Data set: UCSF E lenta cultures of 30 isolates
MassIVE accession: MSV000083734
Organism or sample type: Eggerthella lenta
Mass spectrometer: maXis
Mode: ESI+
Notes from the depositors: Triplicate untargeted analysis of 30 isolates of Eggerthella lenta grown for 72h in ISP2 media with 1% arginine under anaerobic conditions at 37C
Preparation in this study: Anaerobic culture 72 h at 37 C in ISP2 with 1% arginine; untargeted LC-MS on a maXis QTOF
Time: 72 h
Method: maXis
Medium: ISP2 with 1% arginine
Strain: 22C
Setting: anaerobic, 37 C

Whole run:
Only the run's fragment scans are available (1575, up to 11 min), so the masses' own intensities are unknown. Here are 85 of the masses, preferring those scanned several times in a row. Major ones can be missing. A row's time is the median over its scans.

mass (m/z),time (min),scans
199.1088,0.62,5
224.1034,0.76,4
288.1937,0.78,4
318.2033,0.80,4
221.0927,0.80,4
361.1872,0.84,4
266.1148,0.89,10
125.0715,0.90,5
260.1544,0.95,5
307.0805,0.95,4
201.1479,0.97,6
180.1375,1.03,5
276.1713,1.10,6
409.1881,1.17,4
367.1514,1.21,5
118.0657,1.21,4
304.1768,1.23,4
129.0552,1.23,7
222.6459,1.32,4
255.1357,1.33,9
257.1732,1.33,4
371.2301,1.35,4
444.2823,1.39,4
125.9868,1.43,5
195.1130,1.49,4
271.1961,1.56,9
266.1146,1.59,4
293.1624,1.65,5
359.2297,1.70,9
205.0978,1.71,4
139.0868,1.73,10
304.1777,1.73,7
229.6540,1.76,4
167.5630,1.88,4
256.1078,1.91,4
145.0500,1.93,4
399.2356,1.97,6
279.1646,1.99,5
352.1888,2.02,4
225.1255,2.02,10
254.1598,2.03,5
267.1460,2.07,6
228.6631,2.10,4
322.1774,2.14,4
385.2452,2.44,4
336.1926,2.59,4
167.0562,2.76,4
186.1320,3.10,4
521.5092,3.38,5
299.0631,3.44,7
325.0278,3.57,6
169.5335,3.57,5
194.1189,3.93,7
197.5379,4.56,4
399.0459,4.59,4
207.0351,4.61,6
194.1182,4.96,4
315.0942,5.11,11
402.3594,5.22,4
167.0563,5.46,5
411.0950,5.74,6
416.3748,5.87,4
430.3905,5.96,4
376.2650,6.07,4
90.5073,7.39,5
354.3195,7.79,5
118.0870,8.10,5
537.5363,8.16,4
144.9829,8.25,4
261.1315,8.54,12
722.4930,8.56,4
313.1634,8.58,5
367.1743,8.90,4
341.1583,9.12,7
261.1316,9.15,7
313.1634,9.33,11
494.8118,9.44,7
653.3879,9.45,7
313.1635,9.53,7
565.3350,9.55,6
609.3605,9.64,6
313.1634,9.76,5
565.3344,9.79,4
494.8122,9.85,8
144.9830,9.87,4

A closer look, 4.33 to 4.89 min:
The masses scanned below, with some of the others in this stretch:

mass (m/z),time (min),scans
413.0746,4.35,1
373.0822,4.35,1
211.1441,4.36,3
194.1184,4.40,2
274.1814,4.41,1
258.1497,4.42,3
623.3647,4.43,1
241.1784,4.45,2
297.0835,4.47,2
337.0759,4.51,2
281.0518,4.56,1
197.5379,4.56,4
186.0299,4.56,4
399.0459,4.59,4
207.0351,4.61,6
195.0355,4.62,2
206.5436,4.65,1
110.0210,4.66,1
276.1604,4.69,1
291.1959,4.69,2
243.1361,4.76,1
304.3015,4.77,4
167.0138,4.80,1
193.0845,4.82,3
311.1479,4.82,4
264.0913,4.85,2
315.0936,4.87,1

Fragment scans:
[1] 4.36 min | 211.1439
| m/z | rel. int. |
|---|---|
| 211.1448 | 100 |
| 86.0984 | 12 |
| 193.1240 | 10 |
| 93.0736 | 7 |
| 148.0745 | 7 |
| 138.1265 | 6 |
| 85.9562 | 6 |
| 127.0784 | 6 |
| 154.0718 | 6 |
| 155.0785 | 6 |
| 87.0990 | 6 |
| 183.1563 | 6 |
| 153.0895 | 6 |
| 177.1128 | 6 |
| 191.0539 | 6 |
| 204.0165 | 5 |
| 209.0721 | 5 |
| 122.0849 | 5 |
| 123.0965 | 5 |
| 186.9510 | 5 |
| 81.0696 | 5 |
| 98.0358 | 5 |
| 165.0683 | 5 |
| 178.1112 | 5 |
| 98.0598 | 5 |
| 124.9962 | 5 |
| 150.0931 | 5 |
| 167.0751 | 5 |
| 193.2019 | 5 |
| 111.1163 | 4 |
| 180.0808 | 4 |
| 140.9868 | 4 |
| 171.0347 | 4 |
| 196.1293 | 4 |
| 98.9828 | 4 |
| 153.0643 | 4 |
Tentative composition C11H19N2O2+. This scan alone may not settle the call.

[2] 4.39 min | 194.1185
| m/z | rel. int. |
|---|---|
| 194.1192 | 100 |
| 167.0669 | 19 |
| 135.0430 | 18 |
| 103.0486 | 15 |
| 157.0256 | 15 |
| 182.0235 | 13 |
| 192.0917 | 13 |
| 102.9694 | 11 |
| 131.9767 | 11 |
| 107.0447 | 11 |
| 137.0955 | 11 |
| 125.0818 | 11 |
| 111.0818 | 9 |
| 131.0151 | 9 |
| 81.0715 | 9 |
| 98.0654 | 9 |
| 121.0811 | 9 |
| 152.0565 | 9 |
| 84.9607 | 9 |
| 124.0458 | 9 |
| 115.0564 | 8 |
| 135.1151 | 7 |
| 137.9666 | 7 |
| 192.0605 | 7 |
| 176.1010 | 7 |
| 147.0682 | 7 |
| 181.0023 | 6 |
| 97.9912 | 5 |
Composition C11H16NO2+; not identified further. This scan alone may not settle the call.

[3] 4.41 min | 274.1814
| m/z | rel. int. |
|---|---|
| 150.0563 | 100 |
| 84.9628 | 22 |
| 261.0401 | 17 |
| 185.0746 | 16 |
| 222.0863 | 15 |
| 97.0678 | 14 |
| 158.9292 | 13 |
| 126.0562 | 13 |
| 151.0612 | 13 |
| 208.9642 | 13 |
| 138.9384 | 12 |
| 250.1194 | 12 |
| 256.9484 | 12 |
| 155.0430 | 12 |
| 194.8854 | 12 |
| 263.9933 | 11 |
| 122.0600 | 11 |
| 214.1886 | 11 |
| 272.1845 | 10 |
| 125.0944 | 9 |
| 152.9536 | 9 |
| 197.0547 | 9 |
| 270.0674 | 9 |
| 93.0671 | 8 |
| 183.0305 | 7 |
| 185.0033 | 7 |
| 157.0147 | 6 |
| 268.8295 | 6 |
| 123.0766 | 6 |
Tentative composition C17H24NO2+. This scan alone may not settle the call. Some main peaks are unassigned, so the spectrum may be mixed.

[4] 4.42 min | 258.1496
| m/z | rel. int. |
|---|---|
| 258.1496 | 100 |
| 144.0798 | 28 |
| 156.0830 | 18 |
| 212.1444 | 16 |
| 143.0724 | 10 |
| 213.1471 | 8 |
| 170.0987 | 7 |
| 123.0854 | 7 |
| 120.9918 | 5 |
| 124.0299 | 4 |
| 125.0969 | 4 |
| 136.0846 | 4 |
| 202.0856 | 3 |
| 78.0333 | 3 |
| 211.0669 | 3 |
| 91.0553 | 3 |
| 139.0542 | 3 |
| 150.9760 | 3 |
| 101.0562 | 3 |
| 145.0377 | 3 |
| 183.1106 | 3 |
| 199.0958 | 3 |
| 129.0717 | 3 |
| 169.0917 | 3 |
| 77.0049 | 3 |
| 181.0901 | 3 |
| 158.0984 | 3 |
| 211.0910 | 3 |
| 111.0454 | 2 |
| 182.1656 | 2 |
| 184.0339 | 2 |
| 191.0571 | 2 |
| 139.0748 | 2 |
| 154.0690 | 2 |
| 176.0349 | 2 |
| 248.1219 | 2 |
Ion C16H20NO2+, likely [M+H]+ of C16H19NO2; structure open.

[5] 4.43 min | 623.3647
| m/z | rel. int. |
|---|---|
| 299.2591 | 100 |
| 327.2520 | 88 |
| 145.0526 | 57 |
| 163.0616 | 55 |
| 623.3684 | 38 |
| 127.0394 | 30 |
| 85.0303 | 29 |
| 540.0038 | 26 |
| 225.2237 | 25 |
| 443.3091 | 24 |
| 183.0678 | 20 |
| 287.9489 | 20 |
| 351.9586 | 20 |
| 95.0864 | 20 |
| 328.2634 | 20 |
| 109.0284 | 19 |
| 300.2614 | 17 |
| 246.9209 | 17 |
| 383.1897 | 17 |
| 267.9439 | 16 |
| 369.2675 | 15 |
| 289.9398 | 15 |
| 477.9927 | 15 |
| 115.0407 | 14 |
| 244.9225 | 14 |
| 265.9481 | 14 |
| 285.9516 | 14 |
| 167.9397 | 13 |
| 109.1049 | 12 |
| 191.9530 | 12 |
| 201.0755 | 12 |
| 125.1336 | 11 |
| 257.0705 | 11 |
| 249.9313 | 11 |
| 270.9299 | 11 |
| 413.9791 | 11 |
Composition C30H55O13+; not identified further. This scan alone may not settle the call.

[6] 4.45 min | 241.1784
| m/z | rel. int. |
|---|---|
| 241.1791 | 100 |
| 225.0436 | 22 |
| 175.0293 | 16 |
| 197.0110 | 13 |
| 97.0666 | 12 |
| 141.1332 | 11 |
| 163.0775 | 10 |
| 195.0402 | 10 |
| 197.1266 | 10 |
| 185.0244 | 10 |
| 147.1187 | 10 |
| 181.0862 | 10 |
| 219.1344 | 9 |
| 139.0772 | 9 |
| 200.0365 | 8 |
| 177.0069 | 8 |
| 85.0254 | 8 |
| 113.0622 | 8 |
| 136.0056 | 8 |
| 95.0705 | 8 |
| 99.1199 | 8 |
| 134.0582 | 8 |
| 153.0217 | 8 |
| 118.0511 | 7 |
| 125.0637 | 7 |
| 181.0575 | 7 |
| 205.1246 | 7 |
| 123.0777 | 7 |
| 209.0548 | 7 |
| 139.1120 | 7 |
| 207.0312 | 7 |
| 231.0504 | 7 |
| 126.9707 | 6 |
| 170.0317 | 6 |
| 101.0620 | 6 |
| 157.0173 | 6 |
Tentative composition C12H26NaO3+. This scan alone may not settle the call.

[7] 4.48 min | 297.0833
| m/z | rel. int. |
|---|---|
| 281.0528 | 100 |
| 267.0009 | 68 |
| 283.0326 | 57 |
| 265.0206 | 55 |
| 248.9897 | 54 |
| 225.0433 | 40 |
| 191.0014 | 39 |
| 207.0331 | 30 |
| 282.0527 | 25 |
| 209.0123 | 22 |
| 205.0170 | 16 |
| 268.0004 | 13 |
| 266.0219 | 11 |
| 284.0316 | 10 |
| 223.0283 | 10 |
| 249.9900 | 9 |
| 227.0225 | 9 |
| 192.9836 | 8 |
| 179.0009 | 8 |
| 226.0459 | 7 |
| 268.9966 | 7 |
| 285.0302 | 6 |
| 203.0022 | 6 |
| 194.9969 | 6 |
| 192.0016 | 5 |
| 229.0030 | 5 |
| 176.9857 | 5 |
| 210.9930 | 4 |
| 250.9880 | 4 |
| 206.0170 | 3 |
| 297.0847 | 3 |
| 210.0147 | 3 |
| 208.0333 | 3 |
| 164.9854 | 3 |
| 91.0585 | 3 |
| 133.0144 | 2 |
Likely siloxane background ion. This scan alone may not settle the call.

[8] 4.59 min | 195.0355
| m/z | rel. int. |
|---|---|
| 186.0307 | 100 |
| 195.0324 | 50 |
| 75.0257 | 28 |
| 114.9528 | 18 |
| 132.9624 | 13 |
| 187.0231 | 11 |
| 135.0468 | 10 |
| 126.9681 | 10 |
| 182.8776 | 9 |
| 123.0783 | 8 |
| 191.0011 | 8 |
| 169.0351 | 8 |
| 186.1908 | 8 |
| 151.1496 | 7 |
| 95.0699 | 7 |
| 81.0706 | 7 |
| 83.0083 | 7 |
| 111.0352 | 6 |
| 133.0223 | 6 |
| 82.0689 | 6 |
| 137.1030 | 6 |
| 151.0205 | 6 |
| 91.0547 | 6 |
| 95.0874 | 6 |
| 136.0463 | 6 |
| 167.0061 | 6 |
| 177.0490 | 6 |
Unassigned.

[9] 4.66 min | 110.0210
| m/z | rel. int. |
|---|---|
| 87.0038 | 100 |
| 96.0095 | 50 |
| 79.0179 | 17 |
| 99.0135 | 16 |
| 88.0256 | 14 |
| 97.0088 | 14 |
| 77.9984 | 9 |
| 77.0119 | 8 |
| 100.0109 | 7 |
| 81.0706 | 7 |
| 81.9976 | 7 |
No confident match or formula.

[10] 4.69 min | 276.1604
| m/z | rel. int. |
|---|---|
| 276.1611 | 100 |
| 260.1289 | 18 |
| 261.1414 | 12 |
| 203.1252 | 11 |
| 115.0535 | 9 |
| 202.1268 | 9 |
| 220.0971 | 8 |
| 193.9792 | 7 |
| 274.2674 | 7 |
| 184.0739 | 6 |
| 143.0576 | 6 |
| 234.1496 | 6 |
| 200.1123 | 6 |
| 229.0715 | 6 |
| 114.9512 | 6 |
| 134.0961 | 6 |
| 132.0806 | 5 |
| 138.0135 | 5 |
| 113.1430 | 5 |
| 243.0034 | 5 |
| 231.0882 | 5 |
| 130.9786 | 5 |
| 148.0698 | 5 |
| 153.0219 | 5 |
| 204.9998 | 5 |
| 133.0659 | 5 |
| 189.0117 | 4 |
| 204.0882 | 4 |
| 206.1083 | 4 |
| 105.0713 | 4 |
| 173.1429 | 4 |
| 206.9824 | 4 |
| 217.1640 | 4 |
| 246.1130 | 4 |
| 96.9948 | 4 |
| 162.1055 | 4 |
Neutral losses: C2H2O to 234.1496, C4H8 to 220.0971. Fragments with one fitting formula: 134.0961 C9H12N+, 132.0806 C9H10N+.

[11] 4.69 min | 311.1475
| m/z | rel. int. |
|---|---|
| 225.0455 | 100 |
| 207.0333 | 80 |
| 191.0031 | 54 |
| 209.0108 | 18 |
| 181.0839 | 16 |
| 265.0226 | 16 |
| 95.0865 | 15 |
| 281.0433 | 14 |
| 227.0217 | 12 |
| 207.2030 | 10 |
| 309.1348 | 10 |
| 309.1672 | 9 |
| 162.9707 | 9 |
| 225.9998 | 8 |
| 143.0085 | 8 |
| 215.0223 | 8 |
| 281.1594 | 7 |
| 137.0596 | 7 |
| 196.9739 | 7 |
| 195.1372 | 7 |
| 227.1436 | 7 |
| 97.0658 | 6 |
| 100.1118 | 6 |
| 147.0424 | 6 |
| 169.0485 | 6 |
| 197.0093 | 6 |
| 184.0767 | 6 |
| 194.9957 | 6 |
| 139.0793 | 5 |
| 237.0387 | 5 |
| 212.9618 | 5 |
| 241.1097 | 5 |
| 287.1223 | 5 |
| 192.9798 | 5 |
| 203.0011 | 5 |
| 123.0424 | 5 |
Likely siloxane background ion. This scan alone may not settle the call.

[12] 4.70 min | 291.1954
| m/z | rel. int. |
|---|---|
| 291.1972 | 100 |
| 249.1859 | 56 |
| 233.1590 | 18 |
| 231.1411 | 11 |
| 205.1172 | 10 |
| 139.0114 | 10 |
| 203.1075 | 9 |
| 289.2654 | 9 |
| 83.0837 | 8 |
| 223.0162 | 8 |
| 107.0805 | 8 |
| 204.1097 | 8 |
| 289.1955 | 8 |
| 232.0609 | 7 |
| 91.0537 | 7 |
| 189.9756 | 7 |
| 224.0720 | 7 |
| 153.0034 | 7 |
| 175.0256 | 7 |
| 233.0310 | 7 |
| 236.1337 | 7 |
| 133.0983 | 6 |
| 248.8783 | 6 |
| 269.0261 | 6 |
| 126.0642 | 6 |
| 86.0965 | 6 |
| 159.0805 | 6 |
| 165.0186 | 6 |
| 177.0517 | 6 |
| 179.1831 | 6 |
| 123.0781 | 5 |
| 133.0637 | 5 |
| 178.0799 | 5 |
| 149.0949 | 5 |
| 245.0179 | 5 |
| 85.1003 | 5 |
Neutral losses: C2H2O to 249.1859. Fragments with one fitting formula: 91.0537 C7H7+, 86.0965 C5H12N+, 85.1003 C6H13+.

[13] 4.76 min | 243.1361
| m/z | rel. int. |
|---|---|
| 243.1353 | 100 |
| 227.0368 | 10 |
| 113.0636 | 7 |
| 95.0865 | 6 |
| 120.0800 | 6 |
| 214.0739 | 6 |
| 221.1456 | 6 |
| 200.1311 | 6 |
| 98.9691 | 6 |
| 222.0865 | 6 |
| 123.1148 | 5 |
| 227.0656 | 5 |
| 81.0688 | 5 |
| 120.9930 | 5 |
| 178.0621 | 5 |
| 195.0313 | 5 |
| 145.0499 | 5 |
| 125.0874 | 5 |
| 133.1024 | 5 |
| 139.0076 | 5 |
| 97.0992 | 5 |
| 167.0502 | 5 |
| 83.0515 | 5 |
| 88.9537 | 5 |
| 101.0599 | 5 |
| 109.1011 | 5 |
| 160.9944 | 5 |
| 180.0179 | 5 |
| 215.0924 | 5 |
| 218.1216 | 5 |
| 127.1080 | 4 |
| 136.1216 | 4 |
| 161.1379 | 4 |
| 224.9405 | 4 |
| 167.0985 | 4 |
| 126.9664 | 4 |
Tentative composition C11H19N2O4+. This spectrum alone may not be enough to confirm it.

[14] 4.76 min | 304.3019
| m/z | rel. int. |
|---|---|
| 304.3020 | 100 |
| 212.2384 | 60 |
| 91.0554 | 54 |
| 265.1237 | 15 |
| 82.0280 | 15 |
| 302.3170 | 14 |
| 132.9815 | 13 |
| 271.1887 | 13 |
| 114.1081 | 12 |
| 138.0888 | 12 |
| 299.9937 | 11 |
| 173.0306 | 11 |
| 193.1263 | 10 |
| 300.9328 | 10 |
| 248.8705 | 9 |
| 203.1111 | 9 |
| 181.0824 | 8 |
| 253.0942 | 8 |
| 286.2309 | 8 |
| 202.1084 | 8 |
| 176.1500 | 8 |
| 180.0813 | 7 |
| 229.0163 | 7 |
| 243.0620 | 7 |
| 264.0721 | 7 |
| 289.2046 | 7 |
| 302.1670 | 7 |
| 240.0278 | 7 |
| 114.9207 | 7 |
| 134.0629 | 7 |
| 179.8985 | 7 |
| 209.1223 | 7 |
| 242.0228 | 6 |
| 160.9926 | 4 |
Composition C21H38N+; not identified further. This scan alone may not settle the call.

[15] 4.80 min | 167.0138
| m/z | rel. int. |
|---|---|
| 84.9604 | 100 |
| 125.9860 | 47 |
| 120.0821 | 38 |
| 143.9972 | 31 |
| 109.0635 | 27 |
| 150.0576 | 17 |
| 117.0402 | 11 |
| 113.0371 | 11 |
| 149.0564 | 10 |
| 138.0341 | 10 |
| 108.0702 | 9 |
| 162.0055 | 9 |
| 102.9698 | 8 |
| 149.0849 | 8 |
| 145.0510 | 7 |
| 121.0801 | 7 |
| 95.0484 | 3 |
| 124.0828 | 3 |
Probably not a sample metabolite as such: manganese adduct ion, MnC6H10NO+.

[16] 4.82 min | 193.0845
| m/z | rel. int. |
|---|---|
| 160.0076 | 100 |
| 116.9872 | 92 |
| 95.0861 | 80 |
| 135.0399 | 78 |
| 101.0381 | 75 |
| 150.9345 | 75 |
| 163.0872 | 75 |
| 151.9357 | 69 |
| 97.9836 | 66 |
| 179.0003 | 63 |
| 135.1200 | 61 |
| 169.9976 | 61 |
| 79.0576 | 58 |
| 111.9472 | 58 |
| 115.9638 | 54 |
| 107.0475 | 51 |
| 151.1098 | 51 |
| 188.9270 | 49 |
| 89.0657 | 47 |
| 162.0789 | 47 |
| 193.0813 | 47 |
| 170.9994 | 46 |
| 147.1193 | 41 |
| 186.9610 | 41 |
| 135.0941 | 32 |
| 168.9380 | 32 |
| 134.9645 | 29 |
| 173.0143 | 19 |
Composition C9H14NaO3+; not identified further. This scan alone may not settle the call. Some main peaks are unassigned, so the spectrum may be mixed.

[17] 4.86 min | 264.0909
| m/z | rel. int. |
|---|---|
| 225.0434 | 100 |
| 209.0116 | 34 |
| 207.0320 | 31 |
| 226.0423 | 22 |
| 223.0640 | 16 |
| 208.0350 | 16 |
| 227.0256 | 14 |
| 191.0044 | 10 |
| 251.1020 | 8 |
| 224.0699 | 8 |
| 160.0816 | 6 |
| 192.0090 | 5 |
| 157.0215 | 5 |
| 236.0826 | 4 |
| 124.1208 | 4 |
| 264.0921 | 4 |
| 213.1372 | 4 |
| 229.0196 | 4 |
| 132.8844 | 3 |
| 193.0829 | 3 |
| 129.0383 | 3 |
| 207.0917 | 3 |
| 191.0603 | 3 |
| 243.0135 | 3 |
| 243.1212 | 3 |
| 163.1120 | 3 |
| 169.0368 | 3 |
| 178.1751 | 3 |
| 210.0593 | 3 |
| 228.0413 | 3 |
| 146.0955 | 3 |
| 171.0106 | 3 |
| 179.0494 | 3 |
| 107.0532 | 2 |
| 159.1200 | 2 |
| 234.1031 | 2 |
Likely siloxane background ion.

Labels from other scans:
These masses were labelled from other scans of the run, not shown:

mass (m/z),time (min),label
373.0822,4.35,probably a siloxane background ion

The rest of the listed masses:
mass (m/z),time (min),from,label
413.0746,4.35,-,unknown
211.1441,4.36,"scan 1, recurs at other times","tentatively C11H19N2O2+ (perhaps background, or a peak's tail)"
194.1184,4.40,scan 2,probably C11H16NO2+
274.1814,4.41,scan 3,tentatively C17H24NO2+ (the spectrum may be mixed)
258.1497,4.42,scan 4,probably C16H19NO2 [M+H]+
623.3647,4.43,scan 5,probably C30H55O13+
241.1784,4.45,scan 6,tentatively C12H26NaO3+
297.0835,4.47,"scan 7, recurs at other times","probably a siloxane background ion (perhaps background, or a peak's tail)"
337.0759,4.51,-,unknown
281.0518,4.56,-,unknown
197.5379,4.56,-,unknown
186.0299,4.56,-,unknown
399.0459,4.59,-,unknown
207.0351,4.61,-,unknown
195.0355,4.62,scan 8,unknown
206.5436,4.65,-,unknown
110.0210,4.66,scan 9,unknown
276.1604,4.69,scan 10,unknown
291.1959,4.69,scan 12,unknown
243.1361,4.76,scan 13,tentatively C11H19N2O4+
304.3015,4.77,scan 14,probably C21H38N+
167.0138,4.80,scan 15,probably a manganese adduct ion
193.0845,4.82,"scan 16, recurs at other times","probably C9H14NaO3+ (the spectrum may be mixed) (perhaps background, or a peak's tail)"
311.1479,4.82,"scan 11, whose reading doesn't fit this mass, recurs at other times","unknown (perhaps background, or a peak's tail)"
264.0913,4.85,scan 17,probably a siloxane background ion
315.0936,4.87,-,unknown